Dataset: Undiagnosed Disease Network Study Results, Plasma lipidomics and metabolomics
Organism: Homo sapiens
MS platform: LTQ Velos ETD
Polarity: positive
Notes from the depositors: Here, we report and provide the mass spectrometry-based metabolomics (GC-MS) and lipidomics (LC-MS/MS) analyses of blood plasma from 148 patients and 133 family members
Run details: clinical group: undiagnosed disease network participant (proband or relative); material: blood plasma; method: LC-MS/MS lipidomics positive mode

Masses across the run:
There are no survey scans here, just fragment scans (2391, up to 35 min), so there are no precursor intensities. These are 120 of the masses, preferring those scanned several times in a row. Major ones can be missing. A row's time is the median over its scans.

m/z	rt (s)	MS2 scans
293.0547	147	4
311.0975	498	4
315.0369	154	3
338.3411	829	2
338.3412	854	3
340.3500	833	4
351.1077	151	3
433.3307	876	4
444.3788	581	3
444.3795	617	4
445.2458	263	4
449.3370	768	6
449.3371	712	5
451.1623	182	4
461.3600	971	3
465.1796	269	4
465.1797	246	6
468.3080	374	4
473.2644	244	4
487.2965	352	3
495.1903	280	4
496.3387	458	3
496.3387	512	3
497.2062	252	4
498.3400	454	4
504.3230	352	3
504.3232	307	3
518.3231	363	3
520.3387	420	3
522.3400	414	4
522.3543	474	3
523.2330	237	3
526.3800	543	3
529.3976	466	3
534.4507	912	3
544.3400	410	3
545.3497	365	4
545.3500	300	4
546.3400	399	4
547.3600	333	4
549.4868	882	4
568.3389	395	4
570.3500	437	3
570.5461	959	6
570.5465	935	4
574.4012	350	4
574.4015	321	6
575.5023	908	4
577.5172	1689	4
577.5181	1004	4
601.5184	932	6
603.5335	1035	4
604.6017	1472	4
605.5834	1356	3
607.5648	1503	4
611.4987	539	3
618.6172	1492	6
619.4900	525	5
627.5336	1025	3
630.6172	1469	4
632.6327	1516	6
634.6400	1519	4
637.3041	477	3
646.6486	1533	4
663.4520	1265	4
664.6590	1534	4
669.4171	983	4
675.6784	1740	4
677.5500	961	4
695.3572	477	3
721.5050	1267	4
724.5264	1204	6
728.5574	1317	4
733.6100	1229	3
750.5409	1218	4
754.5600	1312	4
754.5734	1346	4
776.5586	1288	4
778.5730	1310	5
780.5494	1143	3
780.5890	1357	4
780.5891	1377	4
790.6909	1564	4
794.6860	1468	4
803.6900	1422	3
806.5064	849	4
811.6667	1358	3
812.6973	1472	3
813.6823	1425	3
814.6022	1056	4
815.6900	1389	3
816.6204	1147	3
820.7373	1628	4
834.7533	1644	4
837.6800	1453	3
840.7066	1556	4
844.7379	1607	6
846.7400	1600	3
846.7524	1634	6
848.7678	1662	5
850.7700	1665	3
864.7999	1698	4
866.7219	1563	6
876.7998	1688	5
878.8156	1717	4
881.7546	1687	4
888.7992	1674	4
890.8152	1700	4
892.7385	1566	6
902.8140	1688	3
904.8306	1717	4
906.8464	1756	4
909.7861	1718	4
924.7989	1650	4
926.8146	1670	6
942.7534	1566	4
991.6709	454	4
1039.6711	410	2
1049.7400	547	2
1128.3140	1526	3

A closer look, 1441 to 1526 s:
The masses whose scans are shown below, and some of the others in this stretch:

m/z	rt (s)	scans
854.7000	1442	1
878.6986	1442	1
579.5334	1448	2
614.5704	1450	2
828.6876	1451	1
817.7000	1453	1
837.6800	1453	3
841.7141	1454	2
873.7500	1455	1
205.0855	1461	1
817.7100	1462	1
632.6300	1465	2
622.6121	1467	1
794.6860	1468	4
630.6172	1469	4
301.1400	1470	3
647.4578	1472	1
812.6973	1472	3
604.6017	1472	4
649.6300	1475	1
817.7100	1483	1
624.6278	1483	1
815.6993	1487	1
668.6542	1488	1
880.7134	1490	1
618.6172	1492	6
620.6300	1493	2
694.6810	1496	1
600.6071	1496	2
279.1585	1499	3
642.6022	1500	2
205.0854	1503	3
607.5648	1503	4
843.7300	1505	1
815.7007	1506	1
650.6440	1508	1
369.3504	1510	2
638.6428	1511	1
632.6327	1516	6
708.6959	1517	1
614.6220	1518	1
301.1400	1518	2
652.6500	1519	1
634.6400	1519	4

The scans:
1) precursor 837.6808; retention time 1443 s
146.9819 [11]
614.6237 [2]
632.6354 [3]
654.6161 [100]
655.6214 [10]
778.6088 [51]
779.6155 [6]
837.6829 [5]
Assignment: Likely the lipid SM 42:1;O2 (C47H95N2O6P, [M+Na]+).
Assigned peaks:
- 146.9819 C2H5NaO4P+
- 778.6088 C44H86NNaO6P+ (C3H9N lost)
- 837.6829 C47H95N2NaO6P+ (precursor)

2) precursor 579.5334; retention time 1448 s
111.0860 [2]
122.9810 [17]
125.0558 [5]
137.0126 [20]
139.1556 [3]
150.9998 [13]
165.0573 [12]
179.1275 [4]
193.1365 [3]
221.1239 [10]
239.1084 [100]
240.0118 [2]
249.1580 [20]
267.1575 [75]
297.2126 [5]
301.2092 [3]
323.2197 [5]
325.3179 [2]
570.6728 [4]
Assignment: Composition C37H71O4+; not identified further. A better scan would help confirm this.

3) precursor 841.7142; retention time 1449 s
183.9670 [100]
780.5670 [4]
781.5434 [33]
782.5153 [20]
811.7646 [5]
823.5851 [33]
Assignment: Ion formula probably C49H98N2O6P+. A better scan would help confirm this.

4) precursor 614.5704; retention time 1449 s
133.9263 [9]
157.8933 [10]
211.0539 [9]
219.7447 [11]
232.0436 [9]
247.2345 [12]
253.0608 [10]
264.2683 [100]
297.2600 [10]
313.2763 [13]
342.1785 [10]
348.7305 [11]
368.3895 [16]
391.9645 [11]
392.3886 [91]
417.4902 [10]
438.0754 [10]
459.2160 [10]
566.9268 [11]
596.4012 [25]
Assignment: Ion formula probably C37H76NO5+. A better scan would help confirm this.

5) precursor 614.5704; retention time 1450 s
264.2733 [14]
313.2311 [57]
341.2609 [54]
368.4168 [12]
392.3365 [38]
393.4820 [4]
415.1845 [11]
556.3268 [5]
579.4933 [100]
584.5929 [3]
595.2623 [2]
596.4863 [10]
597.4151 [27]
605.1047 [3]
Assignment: Ion formula probably C37H76NO5+. A better scan would help confirm this.

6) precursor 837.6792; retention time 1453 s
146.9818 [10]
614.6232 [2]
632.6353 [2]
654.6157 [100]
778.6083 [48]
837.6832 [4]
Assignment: Likely the lipid SM 42:1;O2 (C47H95N2O6P, [M+Na]+).
Assigned peaks:
- 146.9818 C2H5NaO4P+
- 654.6157 C42H81NNaO2+ (C5H14NO4P lost)
- 778.6083 C44H86NNaO6P+ (C3H9N lost)
- 837.6832 C47H95N2NaO6P+ (precursor)

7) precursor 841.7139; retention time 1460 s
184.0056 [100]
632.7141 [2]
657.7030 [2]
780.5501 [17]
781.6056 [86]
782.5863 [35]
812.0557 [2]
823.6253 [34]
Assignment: Ion formula probably C49H98N2O6P+. A better scan would help confirm this. Some main peaks are unassigned, so the spectrum may be mixed.

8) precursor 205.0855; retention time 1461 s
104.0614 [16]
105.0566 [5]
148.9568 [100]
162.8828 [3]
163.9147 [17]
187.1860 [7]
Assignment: Ion formula probably C12H13O3+. A better scan would help confirm this. Some main peaks are unassigned, so the spectrum may be mixed.

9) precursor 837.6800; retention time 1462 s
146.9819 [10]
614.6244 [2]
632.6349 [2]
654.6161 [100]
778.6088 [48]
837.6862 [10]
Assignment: Likely the lipid SM 42:1;O2 (C47H95N2O6P, [M+Na]+).
Assigned peaks:
- 146.9819 C2H5NaO4P+
- 778.6088 C44H86NNaO6P+ (C3H9N lost)
- 837.6862 C47H95N2NaO6P+ (precursor)

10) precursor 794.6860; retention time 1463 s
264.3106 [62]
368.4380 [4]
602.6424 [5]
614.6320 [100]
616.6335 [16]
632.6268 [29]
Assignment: Composition C48H92NO7+; not identified further. A better scan would help confirm this.

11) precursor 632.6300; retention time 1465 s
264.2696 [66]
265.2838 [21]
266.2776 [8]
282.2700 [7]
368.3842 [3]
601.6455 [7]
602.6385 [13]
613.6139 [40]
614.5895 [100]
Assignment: Likely inorganic or metal-containing ion. A better scan would help confirm this.

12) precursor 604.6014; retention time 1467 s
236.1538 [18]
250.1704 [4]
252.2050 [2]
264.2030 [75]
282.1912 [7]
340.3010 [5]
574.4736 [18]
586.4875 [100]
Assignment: Composition C40H78NO2+; not identified further. A better scan would help confirm this. Some main peaks are unassigned, so the spectrum may be mixed.

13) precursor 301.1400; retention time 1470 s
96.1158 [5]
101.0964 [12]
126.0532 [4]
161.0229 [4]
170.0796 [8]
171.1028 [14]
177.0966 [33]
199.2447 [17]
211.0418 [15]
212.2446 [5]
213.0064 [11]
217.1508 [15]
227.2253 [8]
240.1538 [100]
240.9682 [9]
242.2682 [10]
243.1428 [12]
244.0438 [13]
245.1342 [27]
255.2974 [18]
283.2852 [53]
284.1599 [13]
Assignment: Composition C16H22NaO4+; not identified further. Another ion of the same compound would help confirm this.

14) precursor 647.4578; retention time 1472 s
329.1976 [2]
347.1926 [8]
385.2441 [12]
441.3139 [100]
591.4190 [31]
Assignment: Composition C42H64O3P+; not identified further. A better scan would help confirm this.

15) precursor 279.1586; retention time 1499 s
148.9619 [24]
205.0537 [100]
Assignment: Ion formula probably C16H23O4+. Some main peaks are unassigned, so the spectrum may be mixed.

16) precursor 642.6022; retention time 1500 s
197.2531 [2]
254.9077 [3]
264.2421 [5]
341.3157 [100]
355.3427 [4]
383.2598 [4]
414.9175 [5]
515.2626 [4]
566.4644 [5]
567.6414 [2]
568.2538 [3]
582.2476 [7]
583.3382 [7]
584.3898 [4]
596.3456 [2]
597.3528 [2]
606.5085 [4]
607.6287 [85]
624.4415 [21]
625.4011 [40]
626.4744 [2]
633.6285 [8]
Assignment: Ion formula probably C39H80NO5+. Some main peaks are unassigned, so the spectrum may be mixed.

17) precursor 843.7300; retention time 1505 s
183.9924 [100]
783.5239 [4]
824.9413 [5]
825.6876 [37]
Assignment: Likely the lipid SM 44:1;O2 (C49H99N2O6P, [M+H]+). A better scan would help confirm this.
Assigned peaks:
- 183.9924 C7H5O4P+•

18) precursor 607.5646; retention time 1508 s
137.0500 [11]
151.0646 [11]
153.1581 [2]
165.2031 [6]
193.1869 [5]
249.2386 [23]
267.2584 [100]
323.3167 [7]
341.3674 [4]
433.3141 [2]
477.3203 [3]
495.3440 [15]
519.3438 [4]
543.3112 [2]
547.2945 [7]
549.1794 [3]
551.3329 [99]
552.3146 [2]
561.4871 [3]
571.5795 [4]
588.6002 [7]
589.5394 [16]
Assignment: Composition C39H75O4+; not identified further. A better scan would help confirm this. Some main peaks are unassigned, so the spectrum may be mixed.

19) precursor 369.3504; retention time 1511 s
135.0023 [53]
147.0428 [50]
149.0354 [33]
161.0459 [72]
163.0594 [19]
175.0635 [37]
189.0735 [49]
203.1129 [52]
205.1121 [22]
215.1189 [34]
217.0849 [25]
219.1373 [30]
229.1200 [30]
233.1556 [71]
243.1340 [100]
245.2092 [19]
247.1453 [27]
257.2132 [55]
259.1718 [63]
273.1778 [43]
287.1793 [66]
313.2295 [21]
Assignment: Composition C27H45+; not identified further. A better scan would help confirm this. Some main peaks are unassigned, so the spectrum may be mixed.

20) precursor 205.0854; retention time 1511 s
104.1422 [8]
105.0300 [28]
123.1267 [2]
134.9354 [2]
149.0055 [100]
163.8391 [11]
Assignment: Composition C12H13O3+; not identified further. A better scan would help confirm this. Some main peaks are unassigned, so the spectrum may be mixed.

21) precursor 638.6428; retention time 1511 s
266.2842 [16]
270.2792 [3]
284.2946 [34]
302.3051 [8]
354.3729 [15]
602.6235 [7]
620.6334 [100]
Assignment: Likely the lipid Cer 41:0;O2 (C41H83NO3, [M+H]+).
Assigned peaks:
- 266.2842 C18H36N+
- 284.2946 C18H38NO+
- 302.3051 C18H40NO2+
- 354.3729 C23H48NO+
- 602.6235 C41H80NO+ (2 H2O lost)
- 620.6334 C41H82NO2+ (H2O lost)

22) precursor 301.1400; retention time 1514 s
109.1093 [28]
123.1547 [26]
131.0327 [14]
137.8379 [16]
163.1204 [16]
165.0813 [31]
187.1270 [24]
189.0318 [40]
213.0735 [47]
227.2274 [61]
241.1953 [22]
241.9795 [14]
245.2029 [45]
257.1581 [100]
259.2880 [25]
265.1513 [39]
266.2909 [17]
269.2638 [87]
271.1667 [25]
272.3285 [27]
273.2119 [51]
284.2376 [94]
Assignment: Ion formula probably C16H22NaO4+. A better scan would help confirm this.

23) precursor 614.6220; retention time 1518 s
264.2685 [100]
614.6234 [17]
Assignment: Likely the lipid Cer 42:1;O2 (C42H83NO3, [M+H-2H2O]+).
Assigned peaks:
- 264.2685 C18H34N+
- 614.6234 C42H80NO+ (precursor)

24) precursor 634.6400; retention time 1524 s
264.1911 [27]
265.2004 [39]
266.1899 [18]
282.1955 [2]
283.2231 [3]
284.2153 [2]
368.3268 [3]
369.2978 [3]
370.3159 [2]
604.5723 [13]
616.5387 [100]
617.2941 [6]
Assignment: Ion formula probably C42H82NO2+. What was isolated is the M+2 isotope of that ion.

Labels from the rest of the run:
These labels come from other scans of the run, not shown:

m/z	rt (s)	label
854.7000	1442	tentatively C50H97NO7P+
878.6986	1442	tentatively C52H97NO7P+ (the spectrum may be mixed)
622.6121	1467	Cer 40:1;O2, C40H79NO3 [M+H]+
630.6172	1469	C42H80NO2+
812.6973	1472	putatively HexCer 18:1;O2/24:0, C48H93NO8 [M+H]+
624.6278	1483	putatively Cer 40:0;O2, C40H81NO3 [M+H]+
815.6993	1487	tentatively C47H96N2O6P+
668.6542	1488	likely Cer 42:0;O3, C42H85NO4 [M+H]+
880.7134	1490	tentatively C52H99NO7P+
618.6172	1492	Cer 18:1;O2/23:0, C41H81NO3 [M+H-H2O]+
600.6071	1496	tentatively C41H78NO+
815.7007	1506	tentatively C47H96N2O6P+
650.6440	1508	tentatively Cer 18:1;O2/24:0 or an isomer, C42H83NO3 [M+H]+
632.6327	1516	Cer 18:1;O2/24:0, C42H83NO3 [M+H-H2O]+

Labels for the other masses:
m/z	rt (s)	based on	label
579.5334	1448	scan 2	probably C37H71O4+
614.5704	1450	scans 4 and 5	tentatively C37H76NO5+
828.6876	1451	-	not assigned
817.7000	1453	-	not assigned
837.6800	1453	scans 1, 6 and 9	likely SM 42:1;O2, C47H95N2O6P [M+Na]+
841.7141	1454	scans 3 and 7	tentatively C49H98N2O6P+
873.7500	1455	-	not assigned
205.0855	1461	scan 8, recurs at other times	tentatively C12H13O3+ (the spectrum may be mixed) (perhaps background, or a peak's tail)
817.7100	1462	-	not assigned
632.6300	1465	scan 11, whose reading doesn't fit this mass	not assigned
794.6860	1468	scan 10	probably C48H92NO7+
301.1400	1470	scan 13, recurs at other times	probably C16H22NaO4+ (perhaps background, or a peak's tail)
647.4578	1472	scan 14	probably C42H64O3P+
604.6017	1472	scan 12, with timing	probably [M+H-H2O]+ of the molecule that gives 622.6121 (Cer 40:1;O2)
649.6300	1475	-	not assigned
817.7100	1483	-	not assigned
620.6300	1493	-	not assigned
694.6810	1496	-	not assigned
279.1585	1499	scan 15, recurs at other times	tentatively C16H23O4+ (the spectrum may be mixed) (perhaps background, or a peak's tail)
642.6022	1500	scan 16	tentatively C39H80NO5+ (the spectrum may be mixed)
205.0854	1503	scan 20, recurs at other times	probably C12H13O3+ (the spectrum may be mixed) (perhaps background, or a peak's tail)
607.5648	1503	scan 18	probably C39H75O4+ (the spectrum may be mixed)
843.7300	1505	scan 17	likely SM 44:1;O2, C49H99N2O6P [M+H]+
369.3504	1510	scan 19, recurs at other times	probably C27H45+ (the spectrum may be mixed) (perhaps background, or a peak's tail)
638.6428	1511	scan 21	likely Cer 41:0;O2, C41H83NO3 [M+H]+
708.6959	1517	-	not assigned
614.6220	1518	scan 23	likely Cer 42:1;O2, C42H83NO3 [M+H-2H2O]+
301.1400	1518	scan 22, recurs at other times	tentatively C16H22NaO4+ (perhaps background, or a peak's tail)
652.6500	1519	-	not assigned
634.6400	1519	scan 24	perhaps an isotope peak of C42H82NO2+

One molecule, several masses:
- At 1467 s, 2 masses probably come from one molecule, Cer 40:1;O2 (C40H79NO3): 622.6121 [M+H]+ and 604.6017 [M+H-H2O]+.